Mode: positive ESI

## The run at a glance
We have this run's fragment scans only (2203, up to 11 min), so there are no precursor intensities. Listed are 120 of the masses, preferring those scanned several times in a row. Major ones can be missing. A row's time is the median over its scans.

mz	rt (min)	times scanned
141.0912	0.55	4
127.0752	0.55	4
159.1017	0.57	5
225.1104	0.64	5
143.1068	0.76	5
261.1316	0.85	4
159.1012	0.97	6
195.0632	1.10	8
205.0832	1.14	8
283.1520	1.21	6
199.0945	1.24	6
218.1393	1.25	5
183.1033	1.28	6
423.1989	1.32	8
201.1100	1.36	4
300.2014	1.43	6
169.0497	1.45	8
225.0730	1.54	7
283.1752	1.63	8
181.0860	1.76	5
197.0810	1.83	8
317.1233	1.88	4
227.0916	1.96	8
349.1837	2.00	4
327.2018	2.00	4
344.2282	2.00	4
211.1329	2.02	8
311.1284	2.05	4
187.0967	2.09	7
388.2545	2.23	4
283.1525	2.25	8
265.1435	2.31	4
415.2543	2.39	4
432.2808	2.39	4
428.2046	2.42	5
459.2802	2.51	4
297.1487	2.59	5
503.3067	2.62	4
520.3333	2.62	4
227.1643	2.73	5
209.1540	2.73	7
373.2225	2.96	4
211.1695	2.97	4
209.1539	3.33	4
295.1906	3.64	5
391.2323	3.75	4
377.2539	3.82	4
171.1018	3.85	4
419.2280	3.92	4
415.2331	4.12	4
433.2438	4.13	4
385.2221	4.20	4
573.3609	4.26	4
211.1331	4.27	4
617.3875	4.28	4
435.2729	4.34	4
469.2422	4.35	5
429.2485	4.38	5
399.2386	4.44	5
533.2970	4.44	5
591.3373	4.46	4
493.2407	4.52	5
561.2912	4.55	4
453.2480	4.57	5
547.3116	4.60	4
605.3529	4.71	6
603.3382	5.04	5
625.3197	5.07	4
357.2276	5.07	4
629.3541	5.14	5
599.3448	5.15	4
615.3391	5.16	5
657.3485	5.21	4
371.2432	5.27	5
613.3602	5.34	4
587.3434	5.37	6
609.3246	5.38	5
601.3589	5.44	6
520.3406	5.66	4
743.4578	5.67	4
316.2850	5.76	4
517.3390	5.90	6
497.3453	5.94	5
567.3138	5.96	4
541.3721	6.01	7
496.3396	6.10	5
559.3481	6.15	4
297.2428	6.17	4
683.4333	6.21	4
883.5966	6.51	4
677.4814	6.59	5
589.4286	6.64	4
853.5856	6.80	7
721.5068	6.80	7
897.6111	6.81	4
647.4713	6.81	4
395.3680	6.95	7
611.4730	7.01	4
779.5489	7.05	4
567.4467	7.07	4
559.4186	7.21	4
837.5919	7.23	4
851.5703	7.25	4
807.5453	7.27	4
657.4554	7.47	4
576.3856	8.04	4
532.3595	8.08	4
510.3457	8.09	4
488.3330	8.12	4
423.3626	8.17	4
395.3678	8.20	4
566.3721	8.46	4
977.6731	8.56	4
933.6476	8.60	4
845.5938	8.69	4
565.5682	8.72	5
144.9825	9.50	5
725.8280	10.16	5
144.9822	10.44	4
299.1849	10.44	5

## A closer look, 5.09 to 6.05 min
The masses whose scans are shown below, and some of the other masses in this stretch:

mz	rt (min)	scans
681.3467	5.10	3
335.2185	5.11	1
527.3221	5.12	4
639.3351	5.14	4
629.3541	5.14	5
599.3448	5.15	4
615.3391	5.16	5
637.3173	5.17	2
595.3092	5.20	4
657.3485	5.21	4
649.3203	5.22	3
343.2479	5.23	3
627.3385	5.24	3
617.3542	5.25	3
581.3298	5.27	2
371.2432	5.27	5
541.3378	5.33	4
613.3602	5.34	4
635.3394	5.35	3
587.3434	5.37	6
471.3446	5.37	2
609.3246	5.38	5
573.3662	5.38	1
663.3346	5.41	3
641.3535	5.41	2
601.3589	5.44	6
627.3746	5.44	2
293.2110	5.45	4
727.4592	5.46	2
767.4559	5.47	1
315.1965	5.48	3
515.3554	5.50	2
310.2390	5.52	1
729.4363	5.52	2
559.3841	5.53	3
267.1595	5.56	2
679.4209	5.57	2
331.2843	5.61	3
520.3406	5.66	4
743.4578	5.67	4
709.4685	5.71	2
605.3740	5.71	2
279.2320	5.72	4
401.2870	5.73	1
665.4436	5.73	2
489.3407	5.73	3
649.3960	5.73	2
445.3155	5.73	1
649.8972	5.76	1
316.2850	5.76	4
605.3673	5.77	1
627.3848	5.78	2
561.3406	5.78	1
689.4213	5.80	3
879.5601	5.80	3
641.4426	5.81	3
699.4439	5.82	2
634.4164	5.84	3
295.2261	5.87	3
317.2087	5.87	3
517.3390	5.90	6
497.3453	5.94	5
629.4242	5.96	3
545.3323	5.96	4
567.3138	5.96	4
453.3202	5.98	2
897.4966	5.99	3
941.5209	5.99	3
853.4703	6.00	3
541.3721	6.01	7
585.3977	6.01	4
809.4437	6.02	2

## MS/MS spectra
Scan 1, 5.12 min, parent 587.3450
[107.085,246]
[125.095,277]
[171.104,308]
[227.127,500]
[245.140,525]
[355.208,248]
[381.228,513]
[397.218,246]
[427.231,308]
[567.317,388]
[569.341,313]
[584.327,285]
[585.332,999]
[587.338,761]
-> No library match. Formula: undetermined. By mass alone: 107.085 C8H11+.

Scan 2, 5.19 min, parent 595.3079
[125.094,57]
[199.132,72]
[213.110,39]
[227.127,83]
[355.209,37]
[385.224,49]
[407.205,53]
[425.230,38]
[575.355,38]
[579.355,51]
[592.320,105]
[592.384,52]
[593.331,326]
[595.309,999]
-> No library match. Formula: undetermined.

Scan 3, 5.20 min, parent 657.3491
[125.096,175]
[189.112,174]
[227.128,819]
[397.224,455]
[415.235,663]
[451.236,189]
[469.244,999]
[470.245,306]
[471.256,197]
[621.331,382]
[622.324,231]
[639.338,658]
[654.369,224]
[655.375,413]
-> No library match. Candidate ion formulas, none certain: C32H54N2O10P+, score 0.48; C37H50N2NaO7+, score 0.09. Neutral losses: H2O to 639.338.

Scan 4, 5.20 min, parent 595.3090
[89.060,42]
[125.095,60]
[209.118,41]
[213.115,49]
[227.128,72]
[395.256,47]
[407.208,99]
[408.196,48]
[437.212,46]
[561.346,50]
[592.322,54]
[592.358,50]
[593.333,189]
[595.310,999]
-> Best ion formula, uncertain: C30H44N4NaO7+. This ion alone may not settle the call.
Peak assignments: 125.095 = C8H13O+ | 213.115 = C14H15NO+• | 407.208 = C23H27N4O3+ | 408.196 = C28H26NO2+ | 437.212 = C19H32N3NaO7+• | 595.310 = precursor

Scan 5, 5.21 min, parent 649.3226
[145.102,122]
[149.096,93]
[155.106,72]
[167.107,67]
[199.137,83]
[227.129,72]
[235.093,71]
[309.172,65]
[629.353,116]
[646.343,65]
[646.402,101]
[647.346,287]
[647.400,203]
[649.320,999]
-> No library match. Formula: undetermined. By mass alone: 167.107 C10H15O2+, 149.096 C10H13O+, 145.102 C11H13+.

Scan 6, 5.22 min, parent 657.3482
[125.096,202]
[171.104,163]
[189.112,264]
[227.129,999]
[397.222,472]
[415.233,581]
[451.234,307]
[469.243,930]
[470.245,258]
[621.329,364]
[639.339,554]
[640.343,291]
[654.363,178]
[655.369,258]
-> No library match. Candidate ion formulas, none certain: C34H49N4O9+, score 0.11. By mass alone: 125.096 C8H13O+.

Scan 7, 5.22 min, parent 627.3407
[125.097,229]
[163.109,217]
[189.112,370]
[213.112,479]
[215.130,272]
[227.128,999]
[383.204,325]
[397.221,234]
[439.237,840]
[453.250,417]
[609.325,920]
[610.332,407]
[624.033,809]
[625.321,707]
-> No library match. Formula: undetermined. By mass alone: 125.097 C8H13O+.

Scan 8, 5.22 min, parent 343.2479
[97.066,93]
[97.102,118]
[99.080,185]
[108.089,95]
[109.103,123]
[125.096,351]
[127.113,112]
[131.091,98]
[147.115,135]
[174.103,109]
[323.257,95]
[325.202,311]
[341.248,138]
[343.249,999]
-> Best ion formula, uncertain: C19H35O5+.

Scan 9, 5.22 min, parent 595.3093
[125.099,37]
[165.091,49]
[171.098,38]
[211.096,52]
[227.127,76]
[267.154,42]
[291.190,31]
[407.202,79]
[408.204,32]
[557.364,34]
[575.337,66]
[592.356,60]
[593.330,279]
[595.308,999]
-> Best ion formula, uncertain: C30H44N4NaO7+. This ion alone may not settle the call.

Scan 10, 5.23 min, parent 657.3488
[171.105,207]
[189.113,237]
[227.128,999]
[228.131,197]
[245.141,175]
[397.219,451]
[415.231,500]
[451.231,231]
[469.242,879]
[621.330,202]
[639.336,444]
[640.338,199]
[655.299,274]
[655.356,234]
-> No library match. Formula: undetermined. Neutral losses: H2O to 639.336.

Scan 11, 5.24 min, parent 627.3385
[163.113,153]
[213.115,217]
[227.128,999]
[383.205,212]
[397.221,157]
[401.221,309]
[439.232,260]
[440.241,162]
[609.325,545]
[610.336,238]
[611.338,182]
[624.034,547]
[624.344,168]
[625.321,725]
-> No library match. Formula: undetermined. Neutral losses: H2O to 609.325.

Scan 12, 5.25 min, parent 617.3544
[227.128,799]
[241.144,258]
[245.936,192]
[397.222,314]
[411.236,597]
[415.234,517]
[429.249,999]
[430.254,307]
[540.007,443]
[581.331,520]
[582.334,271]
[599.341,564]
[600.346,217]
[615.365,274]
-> Composition C31H53O12+; not identified further. This scan alone may not settle the call.

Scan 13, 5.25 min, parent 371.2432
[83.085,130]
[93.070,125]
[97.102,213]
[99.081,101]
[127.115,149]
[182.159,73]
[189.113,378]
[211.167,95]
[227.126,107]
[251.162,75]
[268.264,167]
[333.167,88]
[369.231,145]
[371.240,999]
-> Best ion formula, uncertain: C20H35O6+. This scan alone may not settle the call.

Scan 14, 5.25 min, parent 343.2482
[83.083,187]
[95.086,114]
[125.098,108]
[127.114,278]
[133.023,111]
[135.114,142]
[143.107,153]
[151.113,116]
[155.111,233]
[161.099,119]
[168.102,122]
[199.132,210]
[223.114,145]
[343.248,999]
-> Best ion formula, uncertain: C19H35O5+. This scan alone may not settle the call. Some main peaks are unassigned, so the spectrum may be mixed.

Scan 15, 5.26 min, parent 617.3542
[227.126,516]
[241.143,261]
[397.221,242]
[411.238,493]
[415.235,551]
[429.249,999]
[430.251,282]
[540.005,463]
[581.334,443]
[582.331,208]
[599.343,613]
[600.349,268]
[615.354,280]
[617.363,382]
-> Best ion formula, uncertain: C31H53O12+. This ion alone may not settle the call.

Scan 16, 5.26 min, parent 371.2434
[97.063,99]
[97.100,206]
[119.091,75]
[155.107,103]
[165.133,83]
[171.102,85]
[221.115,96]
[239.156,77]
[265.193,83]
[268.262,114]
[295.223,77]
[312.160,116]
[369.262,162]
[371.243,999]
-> Best ion formula, uncertain: C20H35O6+. This scan alone may not settle the call.

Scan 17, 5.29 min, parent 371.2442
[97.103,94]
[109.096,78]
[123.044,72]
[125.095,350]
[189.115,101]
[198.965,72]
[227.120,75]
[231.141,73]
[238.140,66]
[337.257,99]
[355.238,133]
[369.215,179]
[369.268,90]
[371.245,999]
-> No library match. Formula: undetermined. By mass alone: 123.044 C7H7O2+.

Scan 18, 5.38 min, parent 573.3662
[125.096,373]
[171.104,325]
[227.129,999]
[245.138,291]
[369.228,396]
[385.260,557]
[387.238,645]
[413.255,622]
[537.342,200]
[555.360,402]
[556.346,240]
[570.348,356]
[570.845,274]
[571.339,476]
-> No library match. Formula: undetermined. By mass alone: 125.096 C8H13O+.

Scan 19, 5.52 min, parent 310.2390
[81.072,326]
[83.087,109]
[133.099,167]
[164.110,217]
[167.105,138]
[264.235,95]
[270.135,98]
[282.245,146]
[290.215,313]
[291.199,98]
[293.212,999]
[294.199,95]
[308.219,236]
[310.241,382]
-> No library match. Formula: undetermined. Neutral losses: NH3 to 293.212.

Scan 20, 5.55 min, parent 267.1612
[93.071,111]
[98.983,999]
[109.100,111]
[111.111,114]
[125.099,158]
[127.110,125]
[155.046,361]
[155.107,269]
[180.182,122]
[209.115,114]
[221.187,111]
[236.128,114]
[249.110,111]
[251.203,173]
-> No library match. Formula: undetermined. By mass alone: 155.107 C9H15O2+.

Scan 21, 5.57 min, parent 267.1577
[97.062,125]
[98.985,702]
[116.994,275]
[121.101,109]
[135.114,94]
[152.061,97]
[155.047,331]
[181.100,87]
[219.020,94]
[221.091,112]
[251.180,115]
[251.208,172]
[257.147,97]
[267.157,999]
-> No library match. Formula: undetermined. Neutral losses: C5H8O4 to 135.114. By mass alone: 121.101 C9H13+.

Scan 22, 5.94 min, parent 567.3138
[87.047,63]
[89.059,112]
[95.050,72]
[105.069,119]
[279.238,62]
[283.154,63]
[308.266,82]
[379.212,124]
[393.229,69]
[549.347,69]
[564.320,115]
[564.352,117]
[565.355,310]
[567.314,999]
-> Composition C28H48NaO10+; not identified further. This ion alone may not settle the call.

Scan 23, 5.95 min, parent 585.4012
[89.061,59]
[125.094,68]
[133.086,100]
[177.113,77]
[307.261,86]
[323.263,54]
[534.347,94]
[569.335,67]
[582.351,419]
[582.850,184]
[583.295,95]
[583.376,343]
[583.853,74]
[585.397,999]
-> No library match. Formula: undetermined. By mass alone: 133.086 C6H13O3+.

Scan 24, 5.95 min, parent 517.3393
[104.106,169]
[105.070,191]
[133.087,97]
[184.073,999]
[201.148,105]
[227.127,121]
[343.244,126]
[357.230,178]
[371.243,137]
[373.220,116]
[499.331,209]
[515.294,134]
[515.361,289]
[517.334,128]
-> Best ion formula, uncertain: C26H50N2O6P+.
Peak assignments: 104.106 = C5H14NO+ | 105.070 = C8H9+ | 184.073 = C5H15NO4P+ | 201.148 = C11H21O3+ | 357.230 = C18H34N2O3P+ | 517.334 = precursor

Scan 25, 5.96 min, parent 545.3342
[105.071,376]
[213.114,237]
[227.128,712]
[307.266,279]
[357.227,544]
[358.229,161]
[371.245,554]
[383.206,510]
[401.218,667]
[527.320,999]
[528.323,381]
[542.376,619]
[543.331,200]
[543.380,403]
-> Best ion formula, uncertain: C28H49O10+. This scan alone may not settle the call.

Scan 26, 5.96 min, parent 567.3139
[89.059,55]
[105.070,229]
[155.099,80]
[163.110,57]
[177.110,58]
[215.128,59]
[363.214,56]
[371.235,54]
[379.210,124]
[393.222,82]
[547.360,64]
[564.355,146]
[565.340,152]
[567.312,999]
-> Composition C28H48NaO10+; not identified further. This ion alone may not settle the call.

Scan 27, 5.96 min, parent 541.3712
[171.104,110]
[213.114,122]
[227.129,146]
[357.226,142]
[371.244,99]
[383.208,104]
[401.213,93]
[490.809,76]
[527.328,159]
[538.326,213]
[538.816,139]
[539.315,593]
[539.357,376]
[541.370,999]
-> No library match. Formula: undetermined.

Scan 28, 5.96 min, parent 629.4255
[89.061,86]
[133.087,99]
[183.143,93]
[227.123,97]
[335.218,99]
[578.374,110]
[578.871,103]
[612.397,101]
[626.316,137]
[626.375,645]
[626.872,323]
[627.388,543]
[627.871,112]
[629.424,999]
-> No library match. Formula: undetermined. Neutral losses: NH3 to 612.397.

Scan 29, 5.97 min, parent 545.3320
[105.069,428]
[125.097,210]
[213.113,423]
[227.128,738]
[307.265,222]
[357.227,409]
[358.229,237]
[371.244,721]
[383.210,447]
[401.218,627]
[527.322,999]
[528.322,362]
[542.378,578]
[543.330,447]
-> Best ion formula, uncertain: C28H49O10+.
Peak assignments: 125.097 = C8H13O+ | 213.113 = C11H17O4+ | 227.128 = C12H19O4+ | 357.227 = C19H33O6+ | 371.244 = C20H35O6+ | 401.218 = C20H33O8+ | 527.322 = C28H47O9+

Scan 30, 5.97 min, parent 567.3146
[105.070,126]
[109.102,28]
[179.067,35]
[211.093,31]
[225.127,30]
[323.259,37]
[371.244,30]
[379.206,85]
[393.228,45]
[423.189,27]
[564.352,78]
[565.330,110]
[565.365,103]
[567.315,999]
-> Composition C28H48NaO10+; not identified further. This ion alone may not settle the call.

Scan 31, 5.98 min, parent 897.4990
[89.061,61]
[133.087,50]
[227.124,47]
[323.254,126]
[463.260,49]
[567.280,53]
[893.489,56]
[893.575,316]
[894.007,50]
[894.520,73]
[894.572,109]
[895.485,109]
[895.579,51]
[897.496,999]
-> Best ion formula, uncertain: C48H74NaO14+. This scan alone may not settle the call.

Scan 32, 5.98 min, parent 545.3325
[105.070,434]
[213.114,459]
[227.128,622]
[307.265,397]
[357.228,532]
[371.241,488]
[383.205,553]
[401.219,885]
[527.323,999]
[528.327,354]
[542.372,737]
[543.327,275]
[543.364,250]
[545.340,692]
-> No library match. Formula: undetermined. By mass alone: 105.070 C8H9+.

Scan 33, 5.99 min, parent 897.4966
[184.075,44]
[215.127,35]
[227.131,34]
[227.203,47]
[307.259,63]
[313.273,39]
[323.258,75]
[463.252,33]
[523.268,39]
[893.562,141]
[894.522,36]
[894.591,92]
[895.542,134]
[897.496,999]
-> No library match. Formula: undetermined.

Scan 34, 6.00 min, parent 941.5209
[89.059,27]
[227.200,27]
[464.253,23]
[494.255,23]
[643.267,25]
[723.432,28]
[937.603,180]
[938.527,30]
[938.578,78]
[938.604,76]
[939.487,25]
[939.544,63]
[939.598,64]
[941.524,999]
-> Best ion formula, uncertain: C47H77N2O17+.

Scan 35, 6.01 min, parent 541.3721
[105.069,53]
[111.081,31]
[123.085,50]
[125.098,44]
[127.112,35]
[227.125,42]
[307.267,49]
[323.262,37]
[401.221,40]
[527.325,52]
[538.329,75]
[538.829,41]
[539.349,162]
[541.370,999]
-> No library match. Formula: undetermined. By mass alone: 127.112 C8H15O+.

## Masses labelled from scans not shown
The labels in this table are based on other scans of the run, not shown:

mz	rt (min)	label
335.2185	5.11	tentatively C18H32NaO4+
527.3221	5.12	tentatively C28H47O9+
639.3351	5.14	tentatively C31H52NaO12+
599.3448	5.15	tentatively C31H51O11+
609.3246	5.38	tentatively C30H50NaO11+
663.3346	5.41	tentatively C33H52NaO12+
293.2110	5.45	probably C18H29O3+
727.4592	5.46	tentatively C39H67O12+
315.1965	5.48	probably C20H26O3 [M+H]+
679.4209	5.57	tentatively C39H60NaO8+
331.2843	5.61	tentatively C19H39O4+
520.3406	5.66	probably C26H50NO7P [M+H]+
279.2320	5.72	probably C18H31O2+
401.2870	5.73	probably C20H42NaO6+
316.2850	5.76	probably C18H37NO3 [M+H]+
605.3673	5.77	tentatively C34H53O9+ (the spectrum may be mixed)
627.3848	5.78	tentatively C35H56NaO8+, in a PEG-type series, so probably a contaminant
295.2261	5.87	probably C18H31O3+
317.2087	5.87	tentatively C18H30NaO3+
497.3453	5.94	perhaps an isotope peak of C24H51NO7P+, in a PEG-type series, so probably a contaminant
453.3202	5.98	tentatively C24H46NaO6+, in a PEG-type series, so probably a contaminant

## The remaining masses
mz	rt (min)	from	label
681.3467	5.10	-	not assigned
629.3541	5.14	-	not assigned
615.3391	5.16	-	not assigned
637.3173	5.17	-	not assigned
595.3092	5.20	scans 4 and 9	tentatively C30H44N4NaO7+
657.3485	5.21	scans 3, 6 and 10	not assigned
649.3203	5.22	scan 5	not assigned
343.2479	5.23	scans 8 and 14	tentatively C19H35O5+
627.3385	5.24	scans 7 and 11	not assigned
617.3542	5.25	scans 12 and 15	probably C31H53O12+
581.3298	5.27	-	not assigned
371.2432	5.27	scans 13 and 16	tentatively C20H35O6+
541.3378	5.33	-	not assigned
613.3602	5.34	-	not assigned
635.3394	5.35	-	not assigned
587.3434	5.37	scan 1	not assigned
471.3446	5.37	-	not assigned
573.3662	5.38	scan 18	not assigned
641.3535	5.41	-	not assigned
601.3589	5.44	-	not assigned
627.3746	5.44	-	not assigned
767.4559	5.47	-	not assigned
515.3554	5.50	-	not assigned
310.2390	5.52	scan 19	not assigned
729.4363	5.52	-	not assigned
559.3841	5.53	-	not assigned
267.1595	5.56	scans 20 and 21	not assigned
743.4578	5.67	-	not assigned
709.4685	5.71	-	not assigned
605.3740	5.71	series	probably a PEG-type polymer or detergent, in a series 44.026 Da apart in neutral mass
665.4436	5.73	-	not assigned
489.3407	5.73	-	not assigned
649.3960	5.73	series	probably a PEG-type polymer or detergent, in a series 44.026 Da apart in neutral mass
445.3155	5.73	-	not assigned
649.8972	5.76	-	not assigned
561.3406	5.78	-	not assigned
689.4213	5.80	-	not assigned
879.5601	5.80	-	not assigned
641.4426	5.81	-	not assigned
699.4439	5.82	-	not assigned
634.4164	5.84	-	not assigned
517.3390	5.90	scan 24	tentatively C26H50N2O6P+
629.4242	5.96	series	probably a PEG-type polymer or detergent, in a series 44.026 Da apart in neutral mass
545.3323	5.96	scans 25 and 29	tentatively C28H49O10+
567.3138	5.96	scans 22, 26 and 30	probably C28H48NaO10+
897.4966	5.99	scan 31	tentatively C48H74NaO14+
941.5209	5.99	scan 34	tentatively C47H77N2O17+
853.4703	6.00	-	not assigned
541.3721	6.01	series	probably a PEG-type polymer or detergent, in a series 44.026 Da apart in neutral mass
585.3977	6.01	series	probably a PEG-type polymer or detergent, in a series 44.026 Da apart in neutral mass
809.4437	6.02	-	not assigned